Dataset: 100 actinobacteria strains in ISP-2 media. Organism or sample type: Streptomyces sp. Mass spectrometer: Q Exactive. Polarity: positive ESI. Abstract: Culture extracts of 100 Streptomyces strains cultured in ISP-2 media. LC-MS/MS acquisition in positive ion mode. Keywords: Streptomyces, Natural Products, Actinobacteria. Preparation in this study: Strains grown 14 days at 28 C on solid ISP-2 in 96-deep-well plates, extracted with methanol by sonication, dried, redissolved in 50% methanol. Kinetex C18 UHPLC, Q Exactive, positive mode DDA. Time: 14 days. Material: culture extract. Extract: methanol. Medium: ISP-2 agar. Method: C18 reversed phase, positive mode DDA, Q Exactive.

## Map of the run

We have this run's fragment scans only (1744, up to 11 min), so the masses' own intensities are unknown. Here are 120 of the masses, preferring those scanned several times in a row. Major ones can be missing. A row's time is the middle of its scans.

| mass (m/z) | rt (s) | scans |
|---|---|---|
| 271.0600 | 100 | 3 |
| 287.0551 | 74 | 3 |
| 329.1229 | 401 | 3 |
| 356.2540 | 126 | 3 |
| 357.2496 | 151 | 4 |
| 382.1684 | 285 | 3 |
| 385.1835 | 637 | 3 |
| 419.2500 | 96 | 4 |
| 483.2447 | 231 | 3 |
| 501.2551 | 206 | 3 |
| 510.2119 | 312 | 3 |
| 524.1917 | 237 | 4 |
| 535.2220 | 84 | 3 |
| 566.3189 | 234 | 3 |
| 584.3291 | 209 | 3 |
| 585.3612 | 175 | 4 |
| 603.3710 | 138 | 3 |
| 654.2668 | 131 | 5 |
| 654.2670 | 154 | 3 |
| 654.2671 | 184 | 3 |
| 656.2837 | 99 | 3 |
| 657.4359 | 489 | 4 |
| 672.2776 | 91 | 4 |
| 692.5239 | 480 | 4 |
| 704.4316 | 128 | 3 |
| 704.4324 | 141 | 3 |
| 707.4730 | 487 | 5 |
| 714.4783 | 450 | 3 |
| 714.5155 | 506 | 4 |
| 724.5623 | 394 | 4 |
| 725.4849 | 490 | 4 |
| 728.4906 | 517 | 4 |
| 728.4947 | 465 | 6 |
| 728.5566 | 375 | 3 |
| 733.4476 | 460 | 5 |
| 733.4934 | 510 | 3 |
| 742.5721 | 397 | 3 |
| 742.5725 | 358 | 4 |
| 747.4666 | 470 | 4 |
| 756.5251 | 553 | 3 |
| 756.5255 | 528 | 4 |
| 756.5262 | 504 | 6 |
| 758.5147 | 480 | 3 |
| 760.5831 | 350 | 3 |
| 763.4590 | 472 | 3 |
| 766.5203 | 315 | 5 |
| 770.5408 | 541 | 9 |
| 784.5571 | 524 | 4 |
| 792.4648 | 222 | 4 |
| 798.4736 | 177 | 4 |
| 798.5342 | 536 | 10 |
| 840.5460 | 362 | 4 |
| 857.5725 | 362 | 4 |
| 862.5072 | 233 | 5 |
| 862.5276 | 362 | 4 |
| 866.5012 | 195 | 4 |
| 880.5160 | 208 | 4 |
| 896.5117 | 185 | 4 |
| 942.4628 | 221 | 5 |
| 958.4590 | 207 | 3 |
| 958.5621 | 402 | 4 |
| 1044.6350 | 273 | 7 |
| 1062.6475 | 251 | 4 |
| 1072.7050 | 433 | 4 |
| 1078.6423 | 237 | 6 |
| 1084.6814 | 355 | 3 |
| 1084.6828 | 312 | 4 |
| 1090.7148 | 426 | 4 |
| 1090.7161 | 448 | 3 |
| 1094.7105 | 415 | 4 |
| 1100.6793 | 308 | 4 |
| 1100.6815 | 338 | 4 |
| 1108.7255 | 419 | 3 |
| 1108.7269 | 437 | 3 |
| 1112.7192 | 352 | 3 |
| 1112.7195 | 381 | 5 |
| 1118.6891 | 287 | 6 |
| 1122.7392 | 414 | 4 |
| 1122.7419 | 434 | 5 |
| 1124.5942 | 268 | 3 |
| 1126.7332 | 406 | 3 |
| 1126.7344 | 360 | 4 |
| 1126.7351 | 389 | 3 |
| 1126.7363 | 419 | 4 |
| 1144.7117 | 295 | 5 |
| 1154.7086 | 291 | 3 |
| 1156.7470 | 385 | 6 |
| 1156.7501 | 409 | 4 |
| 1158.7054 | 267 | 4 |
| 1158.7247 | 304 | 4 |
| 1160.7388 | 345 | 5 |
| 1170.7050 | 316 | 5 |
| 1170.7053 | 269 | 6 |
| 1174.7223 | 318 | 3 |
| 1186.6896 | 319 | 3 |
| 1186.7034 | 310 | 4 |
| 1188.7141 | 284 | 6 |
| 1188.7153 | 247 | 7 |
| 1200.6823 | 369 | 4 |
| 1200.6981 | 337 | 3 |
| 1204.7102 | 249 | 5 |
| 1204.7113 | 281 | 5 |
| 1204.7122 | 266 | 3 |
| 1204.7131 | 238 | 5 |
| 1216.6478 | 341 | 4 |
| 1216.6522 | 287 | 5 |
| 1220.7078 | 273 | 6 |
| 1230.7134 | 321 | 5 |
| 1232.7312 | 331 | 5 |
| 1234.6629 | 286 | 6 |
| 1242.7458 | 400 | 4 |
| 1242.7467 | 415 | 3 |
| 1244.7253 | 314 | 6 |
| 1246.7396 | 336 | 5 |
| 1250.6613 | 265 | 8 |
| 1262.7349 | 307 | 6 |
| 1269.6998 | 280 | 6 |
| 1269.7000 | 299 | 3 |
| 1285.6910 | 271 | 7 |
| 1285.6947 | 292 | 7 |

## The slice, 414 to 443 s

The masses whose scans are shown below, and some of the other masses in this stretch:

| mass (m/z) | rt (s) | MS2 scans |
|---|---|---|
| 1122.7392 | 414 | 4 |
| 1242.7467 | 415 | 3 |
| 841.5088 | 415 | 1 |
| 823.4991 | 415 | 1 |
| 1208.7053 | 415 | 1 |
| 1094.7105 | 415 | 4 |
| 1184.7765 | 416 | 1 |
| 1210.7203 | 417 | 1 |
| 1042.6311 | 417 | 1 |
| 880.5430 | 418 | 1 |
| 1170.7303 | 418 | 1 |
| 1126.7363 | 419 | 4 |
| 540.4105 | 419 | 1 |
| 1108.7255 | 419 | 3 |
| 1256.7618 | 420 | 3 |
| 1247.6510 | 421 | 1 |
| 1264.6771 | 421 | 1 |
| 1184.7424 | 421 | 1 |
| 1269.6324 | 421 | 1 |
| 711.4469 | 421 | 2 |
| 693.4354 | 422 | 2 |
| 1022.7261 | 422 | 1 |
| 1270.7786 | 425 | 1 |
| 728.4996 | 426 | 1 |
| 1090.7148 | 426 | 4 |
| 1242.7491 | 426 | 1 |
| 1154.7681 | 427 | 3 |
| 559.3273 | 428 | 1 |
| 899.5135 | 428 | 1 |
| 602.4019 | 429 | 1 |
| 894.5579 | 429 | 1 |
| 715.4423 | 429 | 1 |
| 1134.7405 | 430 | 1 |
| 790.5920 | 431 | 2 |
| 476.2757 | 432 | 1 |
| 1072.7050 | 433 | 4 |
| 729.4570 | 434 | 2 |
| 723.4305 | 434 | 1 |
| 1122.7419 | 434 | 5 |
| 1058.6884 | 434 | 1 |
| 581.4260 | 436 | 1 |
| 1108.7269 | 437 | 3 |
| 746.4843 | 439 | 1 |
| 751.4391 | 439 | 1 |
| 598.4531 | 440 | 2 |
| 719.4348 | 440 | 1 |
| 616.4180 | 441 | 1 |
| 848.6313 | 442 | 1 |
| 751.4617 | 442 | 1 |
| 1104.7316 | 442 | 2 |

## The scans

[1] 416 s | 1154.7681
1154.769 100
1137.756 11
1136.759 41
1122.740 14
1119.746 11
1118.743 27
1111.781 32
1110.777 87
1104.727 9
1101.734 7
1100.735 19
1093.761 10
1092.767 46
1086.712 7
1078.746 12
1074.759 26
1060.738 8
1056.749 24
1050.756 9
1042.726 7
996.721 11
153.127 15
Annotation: Neutral losses: H2O to 1136.759, CH4O to 1122.740, CO2 to 1110.777, 3 H2O to 1100.735. Fragments with one fitting formula: 153.127 C10H17O+. No formula scored well. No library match.

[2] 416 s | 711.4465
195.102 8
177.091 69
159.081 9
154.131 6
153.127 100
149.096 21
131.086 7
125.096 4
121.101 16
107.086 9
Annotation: Tentatively CCC(C=CC(=O)C(C)C(O)C(C)C1OC(=O)C=CC=CC(C)C(C(C)C(O)C(C)C(=O)C=CC(CC)C(C)O)OC(=O)C=CC=CC1C)C(C)O or a related isomer (C42H64O10, [M+H-H2O]+).
Peaks:
  m/z 107.086 C8H11+
  m/z 121.101 C9H13+
  m/z 125.096 C8H13O+
  m/z 131.086 C10H11+
  m/z 149.096 C10H13O+
  m/z 153.127 C10H17O+
  m/z 159.081 C11H11O+
  m/z 177.091 C11H13O2+
  m/z 195.102 C11H15O3+
Chance of each structure for C42H64O10 [M+H-H2O]+:
  CCC(C=CC(=O)C(C)C(O)C(C)C1OC(=O)C=CC=CC(C)C(C(C)C(O)C(C)C(=O)C=CC(CC)C(C)O)OC(=O)C=CC=CC1C)C(C)O (0.22)
  none of these (0.78)

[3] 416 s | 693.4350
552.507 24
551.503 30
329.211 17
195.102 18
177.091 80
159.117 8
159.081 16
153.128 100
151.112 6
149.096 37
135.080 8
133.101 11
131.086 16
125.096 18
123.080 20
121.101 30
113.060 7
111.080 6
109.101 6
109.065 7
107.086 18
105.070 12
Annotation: Comes out with scan 2, and the two masses fit one molecule, C42H64O10, as [M+H-H2O]+ there and [M+H-2H2O]+ here. So this ion is probably C42H61O8+.
Peaks:
  m/z 105.070 C8H9+
  m/z 107.086 C8H11+
  m/z 109.065 C7H9O+
  m/z 109.101 C8H13+
  m/z 111.080 C7H11O+
  m/z 113.060 C6H9O2+
  m/z 121.101 C9H13+
  m/z 123.080 C8H11O+
  m/z 125.096 C8H13O+
  m/z 131.086 C10H11+
  m/z 133.101 C10H13+
  m/z 135.080 C9H11O+
  m/z 149.096 C10H13O+
  m/z 151.112 C10H15O+
  m/z 153.128 C10H17O+
  m/z 159.081 C11H11O+
  m/z 159.117 C12H15+
  m/z 177.091 C11H13O2+
  m/z 195.102 C11H15O3+
  m/z 329.211 C21H29O3+

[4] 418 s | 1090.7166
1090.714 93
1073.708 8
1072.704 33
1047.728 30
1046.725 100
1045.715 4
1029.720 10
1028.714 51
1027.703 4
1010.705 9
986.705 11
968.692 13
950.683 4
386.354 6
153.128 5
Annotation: Neutral losses: H2O to 1072.704, CO2 to 1046.725. Fragments with one fitting formula: 153.128 C10H17O+. No formula scored well. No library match.

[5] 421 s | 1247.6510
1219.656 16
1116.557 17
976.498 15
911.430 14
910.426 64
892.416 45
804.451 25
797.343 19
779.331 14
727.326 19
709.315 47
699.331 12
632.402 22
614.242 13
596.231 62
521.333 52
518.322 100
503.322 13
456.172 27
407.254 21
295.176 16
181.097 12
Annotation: Tentatively Glycinocin A, CCC(C)C1NC(=O)C(C(C)O)NC(=O)CNC(=O)C(CC(=O)O)NC(=O)CNC(=O)C(CC(=O)O)NC(=O)CNC(=O)C2CCCCN2C(=O)C(NC(=O)C(CC(=O)O)NC(=O)C=CCCCCCCCCCC(C)C)CNC(=O)C2CCCN2C1=O or a related isomer (C57H90N12O19, [M+H]+). Likely class: Carboxylic acids and derivatives.
Peaks:
  m/z 181.097 C9H13N2O2+
  m/z 295.176 C14H23N4O3+
  m/z 1219.656 C56H91N12O18+ (loss of CO)
Chance of each structure for C57H90N12O19 [M+H]+:
  Glycinocin A, CCC(C)C1NC(=O)C(C(C)O)NC(=O)CNC(=O)C(CC(=O)O)NC(=O)CNC(=O)C(CC(=O)O)NC(=O)CNC(=O)C2CCCCN2C(=O)C(NC(=O)C(CC(=O)O)NC(=O)C=CCCCCCCCCCC(C)C)CNC(=O)C2CCCN2C1=O (0.28)
  none of these (0.72)

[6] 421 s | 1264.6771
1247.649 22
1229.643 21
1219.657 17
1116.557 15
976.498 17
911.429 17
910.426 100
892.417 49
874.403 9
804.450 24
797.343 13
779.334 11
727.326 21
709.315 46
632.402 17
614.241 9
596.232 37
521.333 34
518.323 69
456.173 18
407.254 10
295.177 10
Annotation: Elutes with scan 5, and together they fit one molecule, C57H90N12O19, as [M+H]+ there and [M+NH4]+ here. The ion is then C57H94N13O19+.
Peaks:
  m/z 295.177 C14H23N4O3+
  m/z 1219.657 C56H91N12O18+ (loss of CH3NO)
  m/z 1229.643 C57H89N12O18+ (loss of H2O + NH3)
  m/z 1247.649 C57H91N12O19+ (loss of NH3)

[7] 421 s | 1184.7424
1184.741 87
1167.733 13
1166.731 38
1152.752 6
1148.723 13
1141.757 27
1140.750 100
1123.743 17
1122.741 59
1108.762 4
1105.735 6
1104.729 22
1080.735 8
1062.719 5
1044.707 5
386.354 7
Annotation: Neutral losses: H2O to 1166.731, 2 H2O to 1148.723, CO2 to 1140.750. No formula scored well. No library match.

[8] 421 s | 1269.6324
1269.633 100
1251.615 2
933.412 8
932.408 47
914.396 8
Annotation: Appears at about the same time as scan 5, and together they fit one molecule, C57H90N12O19, as [M+H]+ there and [M+Na]+ here. The ion is then C57H90N12NaO19+.
Chance of each structure for C57H90N12O19 [M+Na]+:
  Glycinocin A, CCC(C)C1NC(=O)C(C(C)O)NC(=O)CNC(=O)C(CC(=O)O)NC(=O)CNC(=O)C(CC(=O)O)NC(=O)CNC(=O)C2CCCCN2C(=O)C(NC(=O)C(CC(=O)O)NC(=O)C=CCCCCCCCCCC(C)C)CNC(=O)C2CCCN2C1=O (0.45)
  none of these (0.55)

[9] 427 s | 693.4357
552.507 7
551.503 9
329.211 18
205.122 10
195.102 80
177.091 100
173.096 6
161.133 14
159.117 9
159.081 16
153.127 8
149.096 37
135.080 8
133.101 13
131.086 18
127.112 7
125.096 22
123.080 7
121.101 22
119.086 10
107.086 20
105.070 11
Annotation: Appears at about the same time as scan 2, and the two masses fit one molecule, C42H64O10, as [M+H-H2O]+ there and [M+H-2H2O]+ here. That would make the ion C42H61O8+.
Peaks:
  m/z 105.070 C8H9+
  m/z 107.086 C8H11+
  m/z 119.086 C9H11+
  m/z 121.101 C9H13+
  m/z 123.080 C8H11O+
  m/z 125.096 C8H13O+
  m/z 127.112 C8H15O+
  m/z 131.086 C10H11+
  m/z 133.101 C10H13+
  m/z 135.080 C9H11O+
  m/z 149.096 C10H13O+
  m/z 153.127 C10H17O+
  m/z 159.081 C11H11O+
  m/z 159.117 C12H15+
  m/z 161.133 C12H17+
  m/z 173.096 C12H13O+
  m/z 177.091 C11H13O2+
  m/z 195.102 C11H15O3+
  m/z 205.122 C13H17O2+
  m/z 329.211 C21H29O3+

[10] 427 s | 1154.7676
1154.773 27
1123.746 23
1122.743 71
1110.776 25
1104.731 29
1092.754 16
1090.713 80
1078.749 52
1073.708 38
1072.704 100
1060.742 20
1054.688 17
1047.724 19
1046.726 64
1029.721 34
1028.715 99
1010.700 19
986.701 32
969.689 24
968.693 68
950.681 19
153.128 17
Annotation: Neutral losses: CH4O to 1122.743, CO2 to 1110.776. Fragments with one fitting formula: 153.128 C10H17O+. No formula scored well. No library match.

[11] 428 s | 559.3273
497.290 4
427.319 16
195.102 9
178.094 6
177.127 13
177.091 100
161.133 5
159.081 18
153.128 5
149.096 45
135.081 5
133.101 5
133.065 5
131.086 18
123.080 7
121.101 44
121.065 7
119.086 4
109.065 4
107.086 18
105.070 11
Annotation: Best ion formula, uncertain: C32H47O8+. This ion alone may not settle the call.
Peaks:
  m/z 105.070 C8H9+
  m/z 107.086 C8H11+
  m/z 109.065 C7H9O+
  m/z 119.086 C9H11+
  m/z 121.065 C8H9O+
  m/z 121.101 C9H13+
  m/z 123.080 C8H11O+
  m/z 131.086 C10H11+
  m/z 133.065 C9H9O+
  m/z 133.101 C10H13+
  m/z 135.081 C9H11O+
  m/z 149.096 C10H13O+
  m/z 153.128 C10H17O+
  m/z 159.081 C11H11O+
  m/z 161.133 C12H17+
  m/z 177.091 C11H13O2+
  m/z 177.127 C12H17O+
  m/z 195.102 C11H15O3+
  m/z 497.290 C30H41O6+ (loss of C2H6O2)

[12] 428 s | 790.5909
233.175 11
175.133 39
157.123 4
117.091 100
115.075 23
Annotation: [M+NH4]+ of C39H80O14, probably CC(O)COC(C)COC(C)COC(C)COC(C)COC(C)COC(C)COC(C)COC(C)COC(C)COC(C)COC(C)COC(C)CO. Likely class: Organooxygen compounds.
Peaks:
  m/z 115.075 C6H11O2+
  m/z 117.091 C6H13O2+
  m/z 157.123 C9H17O2+
  m/z 175.133 C9H19O3+
  m/z 233.175 C12H25O4+
Chance of each structure for C39H80O14 [M+NH4]+:
  CC(O)COC(C)COC(C)COC(C)COC(C)COC(C)COC(C)COC(C)COC(C)COC(C)COC(C)COC(C)COC(C)CO (0.75)
  none of these (0.25)

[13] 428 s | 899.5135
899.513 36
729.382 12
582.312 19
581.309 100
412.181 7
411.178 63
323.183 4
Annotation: Tentatively CCC(C=CC(=O)C(C)C(O)C(C)C1OC(=O)C=CC=CC(C)C(C(C)C(O)C(C)C2(O)CC(OC3CC(O)C(O)C(C)O3)C(CC)C(C)O2)OC(=O)C=CC=CC1C)C(C)O (C48H76O14, [M+Na]+). Likely class: Macrolides and analogues.
Peaks:
  m/z 323.183 C16H28NaO5+
  m/z 411.178 C22H28NaO6+
  m/z 899.513 C48H76NaO14+ precursor
Chance of each structure for C48H76O14 [M+Na]+:
  CCC(C=CC(=O)C(C)C(O)C(C)C1OC(=O)C=CC=CC(C)C(C(C)C(O)C(C)C2(O)CC(OC3CC(O)C(O)C(C)O3)C(CC)C(C)O2)OC(=O)C=CC=CC1C)C(C)O (0.50)
  none of these (0.50)

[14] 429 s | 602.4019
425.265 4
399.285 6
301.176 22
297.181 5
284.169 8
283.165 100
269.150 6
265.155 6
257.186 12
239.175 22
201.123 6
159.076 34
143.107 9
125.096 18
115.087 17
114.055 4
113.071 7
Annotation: Fragments with one fitting formula: 159.076 C6H11N2O3+, 143.107 C8H15O2+, 125.096 C8H13O+, 115.087 C5H11N2O+, 113.071 C5H9N2O+. Candidate ion formulas, none certain: C30H56N3O9+ 0.11. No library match.

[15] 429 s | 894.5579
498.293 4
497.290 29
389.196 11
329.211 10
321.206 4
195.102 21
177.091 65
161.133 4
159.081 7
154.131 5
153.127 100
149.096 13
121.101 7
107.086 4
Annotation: Comes out with scan 13, and together they fit one molecule, C48H76O14, as [M+Na]+ there and [M+NH4]+ here. Tentatively CCC(C=CC(=O)C(C)C(O)C(C)C1OC(=O)C=CC=CC(C)C(C(C)C(O)C(C)C2(O)CC(OC3CC(O)C(O)C(C)O3)C(CC)C(C)O2)OC(=O)C=CC=CC1C)C(C)O or a related isomer (C48H76O14, [M+NH4]+). Likely class: Macrolides and analogues.
Peaks:
  m/z 107.086 C8H11+
  m/z 121.101 C9H13+
  m/z 149.096 C10H13O+
  m/z 153.127 C10H17O+
  m/z 159.081 C11H11O+
  m/z 161.133 C12H17+
  m/z 177.091 C11H13O2+
  m/z 195.102 C11H15O3+
  m/z 321.206 C19H29O4+
  m/z 329.211 C21H29O3+
  m/z 389.196 C22H29O6+
  m/z 497.290 C30H41O6+
Chance of each structure for C48H76O14 [M+NH4]+:
  CCC(C=CC(=O)C(C)C(O)C(C)C1OC(=O)C=CC=CC(C)C(C(C)C(O)C(C)C2(O)CC(OC3CC(O)C(O)C(C)O3)C(CC)C(C)O2)OC(=O)C=CC=CC1C)C(C)O (0.29)
  none of these (0.71)

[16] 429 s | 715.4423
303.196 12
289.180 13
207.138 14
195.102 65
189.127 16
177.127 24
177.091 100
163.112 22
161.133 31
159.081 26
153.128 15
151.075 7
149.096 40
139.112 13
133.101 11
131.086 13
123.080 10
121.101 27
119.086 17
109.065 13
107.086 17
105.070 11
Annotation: Best ion formula, uncertain: C41H63O10+.
Peaks:
  m/z 105.070 C8H9+
  m/z 107.086 C8H11+
  m/z 109.065 C7H9O+
  m/z 119.086 C9H11+
  m/z 121.101 C9H13+
  m/z 123.080 C8H11O+
  m/z 131.086 C10H11+
  m/z 133.101 C10H13+
  m/z 139.112 C9H15O+
  m/z 149.096 C10H13O+
  m/z 151.075 C9H11O2+
  m/z 153.128 C10H17O+
  m/z 159.081 C11H11O+
  m/z 161.133 C12H17+
  m/z 163.112 C11H15O+
  m/z 177.091 C11H13O2+
  m/z 177.127 C12H17O+
  m/z 189.127 C13H17O+
  m/z 195.102 C11H15O3+
  m/z 207.138 C13H19O2+
  m/z 289.180 C18H25O3+
  m/z 303.196 C19H27O3+
Chance of each structure for C41H62O10 [M+H]+:
  Efomycin L, CCC(C=CC(=O)C(C)C(O)C(C)C1OC(=O)C=CC=CC(C)C(C(C)C(O)C(C)C(=O)C=CC(C)C(C)O)OC(=O)C=CC=CC1C)C(C)O (0.20)
  amphidinolide C, C=C(CCCC)C(O)C(C)=CC=CC1OC(=O)CC2OC(CC2C)C(O)C(O)C(=C)C=C(C)C(C)C(O)CC(=O)C(C)CC(=O)CC2CCC1O2 (0.03)
  none of these (0.77)

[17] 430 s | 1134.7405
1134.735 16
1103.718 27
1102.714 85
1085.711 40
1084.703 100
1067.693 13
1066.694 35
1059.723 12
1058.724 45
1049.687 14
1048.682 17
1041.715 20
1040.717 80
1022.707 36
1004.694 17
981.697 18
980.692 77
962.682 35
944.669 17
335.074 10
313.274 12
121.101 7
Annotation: Neutral losses: CH4O to 1102.714. Fragments with one fitting formula: 121.101 C9H13+. No formula scored well. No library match.

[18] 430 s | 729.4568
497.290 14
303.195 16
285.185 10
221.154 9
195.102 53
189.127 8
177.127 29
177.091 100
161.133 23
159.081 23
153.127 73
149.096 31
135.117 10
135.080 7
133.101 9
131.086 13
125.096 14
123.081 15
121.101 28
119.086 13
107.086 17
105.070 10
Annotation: C42H65O10+; most likely C42H64O10 as [M+H]+. No structure assigned.
Peaks:
  m/z 105.070 C8H9+
  m/z 107.086 C8H11+
  m/z 119.086 C9H11+
  m/z 121.101 C9H13+
  m/z 123.081 C8H11O+
  m/z 125.096 C8H13O+
  m/z 131.086 C10H11+
  m/z 133.101 C10H13+
  m/z 135.080 C9H11O+
  m/z 135.117 C10H15+
  m/z 149.096 C10H13O+
  m/z 153.127 C10H17O+
  m/z 159.081 C11H11O+
  m/z 161.133 C12H17+
  m/z 177.091 C11H13O2+
  m/z 177.127 C12H17O+
  m/z 189.127 C13H17O+
  m/z 195.102 C11H15O3+
  m/z 221.154 C14H21O2+
  m/z 285.185 C19H25O2+
  m/z 303.195 C19H27O3+
  m/z 497.290 C30H41O6+
Chance of each structure for C42H64O10 [M+H]+:
  CCC(C=CC(=O)C(C)C(O)C(C)C1OC(=O)C=CC=CC(C)C(C(C)C(O)C(C)C(=O)C=CC(CC)C(C)O)OC(=O)C=CC=CC1C)C(C)O (0.48)
  none of these (0.52)

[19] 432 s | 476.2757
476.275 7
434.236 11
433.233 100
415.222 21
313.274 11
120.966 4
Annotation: LPE 16:0, C21H44NO7P, [M+Na]+ (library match). The spectrum gives chain length, not branching or attachment site. Belongs to lysophosphatidylethanolamine.
Peaks:
  m/z 313.274 C19H37O3+
  m/z 415.222 C19H37NaO6P+ (loss of C2H7NO)
  m/z 433.233 C19H39NaO7P+ (loss of C2H5N)
  m/z 476.275 C21H44NNaO7P+ precursor

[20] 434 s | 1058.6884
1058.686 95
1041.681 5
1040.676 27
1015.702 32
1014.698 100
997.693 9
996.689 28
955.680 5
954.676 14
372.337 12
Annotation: Neutral losses: H2O to 1040.676, CO2 to 1014.698. No formula scored well. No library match.

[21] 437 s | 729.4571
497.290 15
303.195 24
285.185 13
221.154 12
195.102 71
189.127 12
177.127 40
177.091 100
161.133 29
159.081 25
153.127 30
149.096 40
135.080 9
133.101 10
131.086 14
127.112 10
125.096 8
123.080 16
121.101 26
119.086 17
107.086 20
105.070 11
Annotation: C42H65O10+; most likely C42H64O10 as [M+H]+. No structure assigned.
Peaks:
  m/z 105.070 C8H9+
  m/z 107.086 C8H11+
  m/z 119.086 C9H11+
  m/z 121.101 C9H13+
  m/z 123.080 C8H11O+
  m/z 125.096 C8H13O+
  m/z 127.112 C8H15O+
  m/z 131.086 C10H11+
  m/z 133.101 C10H13+
  m/z 135.080 C9H11O+
  m/z 149.096 C10H13O+
  m/z 153.127 C10H17O+
  m/z 159.081 C11H11O+
  m/z 161.133 C12H17+
  m/z 177.091 C11H13O2+
  m/z 177.127 C12H17O+
  m/z 189.127 C13H17O+
  m/z 195.102 C11H15O3+
  m/z 221.154 C14H21O2+
  m/z 285.185 C19H25O2+
  m/z 303.195 C19H27O3+
  m/z 497.290 C30H41O6+
Chance of each structure for C42H64O10 [M+H]+:
  CCC(C=CC(=O)C(C)C(O)C(C)C1OC(=O)C=CC=CC(C)C(C(C)C(O)C(C)C(=O)C=CC(CC)C(C)O)OC(=O)C=CC=CC1C)C(C)O (0.48)
  none of these (0.52)

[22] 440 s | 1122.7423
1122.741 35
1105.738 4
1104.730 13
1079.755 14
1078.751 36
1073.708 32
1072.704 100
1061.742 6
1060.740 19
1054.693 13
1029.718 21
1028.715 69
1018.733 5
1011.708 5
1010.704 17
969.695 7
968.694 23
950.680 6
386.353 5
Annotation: Neutral losses: H2O to 1104.730, CO2 to 1078.751. No formula scored well. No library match.

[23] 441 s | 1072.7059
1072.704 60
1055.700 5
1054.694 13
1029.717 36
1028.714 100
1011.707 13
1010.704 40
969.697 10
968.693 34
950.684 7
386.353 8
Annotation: Neutral losses: H2O to 1054.694, CO2 to 1028.714. No formula scored well. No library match.

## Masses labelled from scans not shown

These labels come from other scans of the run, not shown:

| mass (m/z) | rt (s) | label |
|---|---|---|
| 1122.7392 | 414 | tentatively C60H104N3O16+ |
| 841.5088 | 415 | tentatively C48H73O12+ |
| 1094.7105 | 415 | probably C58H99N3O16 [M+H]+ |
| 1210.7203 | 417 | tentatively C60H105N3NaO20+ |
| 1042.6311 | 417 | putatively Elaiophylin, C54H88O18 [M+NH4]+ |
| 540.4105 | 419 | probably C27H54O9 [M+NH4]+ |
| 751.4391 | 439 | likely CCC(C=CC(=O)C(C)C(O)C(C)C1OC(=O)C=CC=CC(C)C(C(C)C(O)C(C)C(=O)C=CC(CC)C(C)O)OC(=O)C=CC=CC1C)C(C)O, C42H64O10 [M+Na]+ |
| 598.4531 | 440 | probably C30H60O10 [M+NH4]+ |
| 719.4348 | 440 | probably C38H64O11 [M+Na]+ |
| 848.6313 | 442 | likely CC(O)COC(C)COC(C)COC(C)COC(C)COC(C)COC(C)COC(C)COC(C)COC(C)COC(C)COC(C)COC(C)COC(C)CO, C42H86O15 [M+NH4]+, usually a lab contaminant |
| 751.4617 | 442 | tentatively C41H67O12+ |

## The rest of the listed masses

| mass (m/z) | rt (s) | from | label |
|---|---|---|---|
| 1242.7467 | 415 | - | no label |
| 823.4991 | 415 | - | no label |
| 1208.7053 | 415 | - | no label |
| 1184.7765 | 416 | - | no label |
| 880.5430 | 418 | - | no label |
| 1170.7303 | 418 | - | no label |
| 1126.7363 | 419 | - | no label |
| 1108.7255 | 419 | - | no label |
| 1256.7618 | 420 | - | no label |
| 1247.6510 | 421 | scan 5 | tentatively Glycinocin A or an isomer, C57H90N12O19 [M+H]+ |
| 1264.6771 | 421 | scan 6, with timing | probably [M+NH4]+ of the molecule that gives 1247.6510 (tentatively Glycinocin A or an isomer) |
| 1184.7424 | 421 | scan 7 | no label |
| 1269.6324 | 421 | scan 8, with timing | probably [M+Na]+ of the molecule that gives 1247.6510 (tentatively Glycinocin A or an isomer) |
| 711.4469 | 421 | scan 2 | tentatively CCC(C=CC(=O)C(C)C(O)C(C)C1OC(=O)C=CC=CC(C)C(C(C)C(O)C(C)C(=O)C=CC(CC)C(C)O)OC(=O)C=CC=CC1C)C(C)O or an isomer, C42H64O10 [M+H-H2O]+ |
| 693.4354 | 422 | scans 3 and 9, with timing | probably [M+H-2H2O]+ of the molecule that gives 711.4469 (C42H64O10) |
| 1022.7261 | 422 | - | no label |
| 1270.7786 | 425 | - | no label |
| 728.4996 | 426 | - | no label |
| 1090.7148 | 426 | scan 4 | no label |
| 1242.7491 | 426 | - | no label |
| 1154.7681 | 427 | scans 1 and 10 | no label |
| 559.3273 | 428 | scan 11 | tentatively C32H47O8+ |
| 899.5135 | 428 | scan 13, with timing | probably [M+Na]+ of the molecule that gives 894.5579 (C48H76O14) |
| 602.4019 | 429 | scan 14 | no label |
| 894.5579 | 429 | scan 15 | tentatively CCC(C=CC(=O)C(C)C(O)C(C)C1OC(=O)C=CC=CC(C)C(C(C)C(O)C(C)C2(O)CC(OC3CC(O)C(O)C(C)O3)C(CC)C(C)O2)OC(=O)C=CC=CC1C)C(C)O or an isomer, C48H76O14 [M+NH4]+ |
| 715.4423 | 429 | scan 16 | tentatively C41H63O10+ |
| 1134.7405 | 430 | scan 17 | no label |
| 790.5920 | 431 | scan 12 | likely CC(O)COC(C)COC(C)COC(C)COC(C)COC(C)COC(C)COC(C)COC(C)COC(C)COC(C)COC(C)COC(C)CO, C39H80O14 [M+NH4]+, usually a lab contaminant |
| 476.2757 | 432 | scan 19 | putatively LPE 16:0, C21H44NO7P [M+Na]+ |
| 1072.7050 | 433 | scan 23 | no label |
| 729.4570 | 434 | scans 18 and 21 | probably C42H64O10 [M+H]+ |
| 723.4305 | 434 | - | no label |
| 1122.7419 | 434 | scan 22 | no label |
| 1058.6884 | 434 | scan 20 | no label |
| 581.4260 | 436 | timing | probably [M+H]+ of the molecule that gives 598.4531 (C30H60O10) |
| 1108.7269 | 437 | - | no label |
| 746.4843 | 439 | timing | probably [M+NH4]+ of the molecule that gives 751.4391 (C42H64O10) |
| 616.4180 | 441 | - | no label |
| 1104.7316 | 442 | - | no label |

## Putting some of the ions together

- At 421 s, 3 masses probably come from one molecule, tentatively Glycinocin A or an isomer (C57H90N12O19): 1247.6510 [M+H]+, 1269.6324 [M+Na]+ and 1264.6771 [M+NH4]+.
- At 421 s, 2 masses probably come from one molecule, tentatively CCC(C=CC(=O)C(C)C(O)C(C)C1OC(=O)C=CC=CC(C)C(C(C)C(O)C(C)C(=O)C=CC(CC)C(C)O)OC(=O)C=CC=CC1C)C(C)O or an isomer (C42H64O10): 711.4469 [M+H-H2O]+ and 693.4354 [M+H-2H2O]+.
- At 429 s, 2 masses probably come from one molecule, tentatively CCC(C=CC(=O)C(C)C(O)C(C)C1OC(=O)C=CC=CC(C)C(C(C)C(O)C(C)C2(O)CC(OC3CC(O)C(O)C(C)O3)C(CC)C(C)O2)OC(=O)C=CC=CC1C)C(C)O or an isomer (C48H76O14): 894.5579 [M+NH4]+ and 899.5135 [M+Na]+.
- At 439 s, 2 masses probably come from one molecule, likely CCC(C=CC(=O)C(C)C(O)C(C)C1OC(=O)C=CC=CC(C)C(C(C)C(O)C(C)C(=O)C=CC(CC)C(C)O)OC(=O)C=CC=CC1C)C(C)O (C42H64O10): 751.4391 [M+Na]+ and 746.4843 [M+NH4]+.
- At 440 s, 2 masses probably come from one molecule, C30H60O10: 598.4531 [M+NH4]+ and 581.4260 [M+H]+.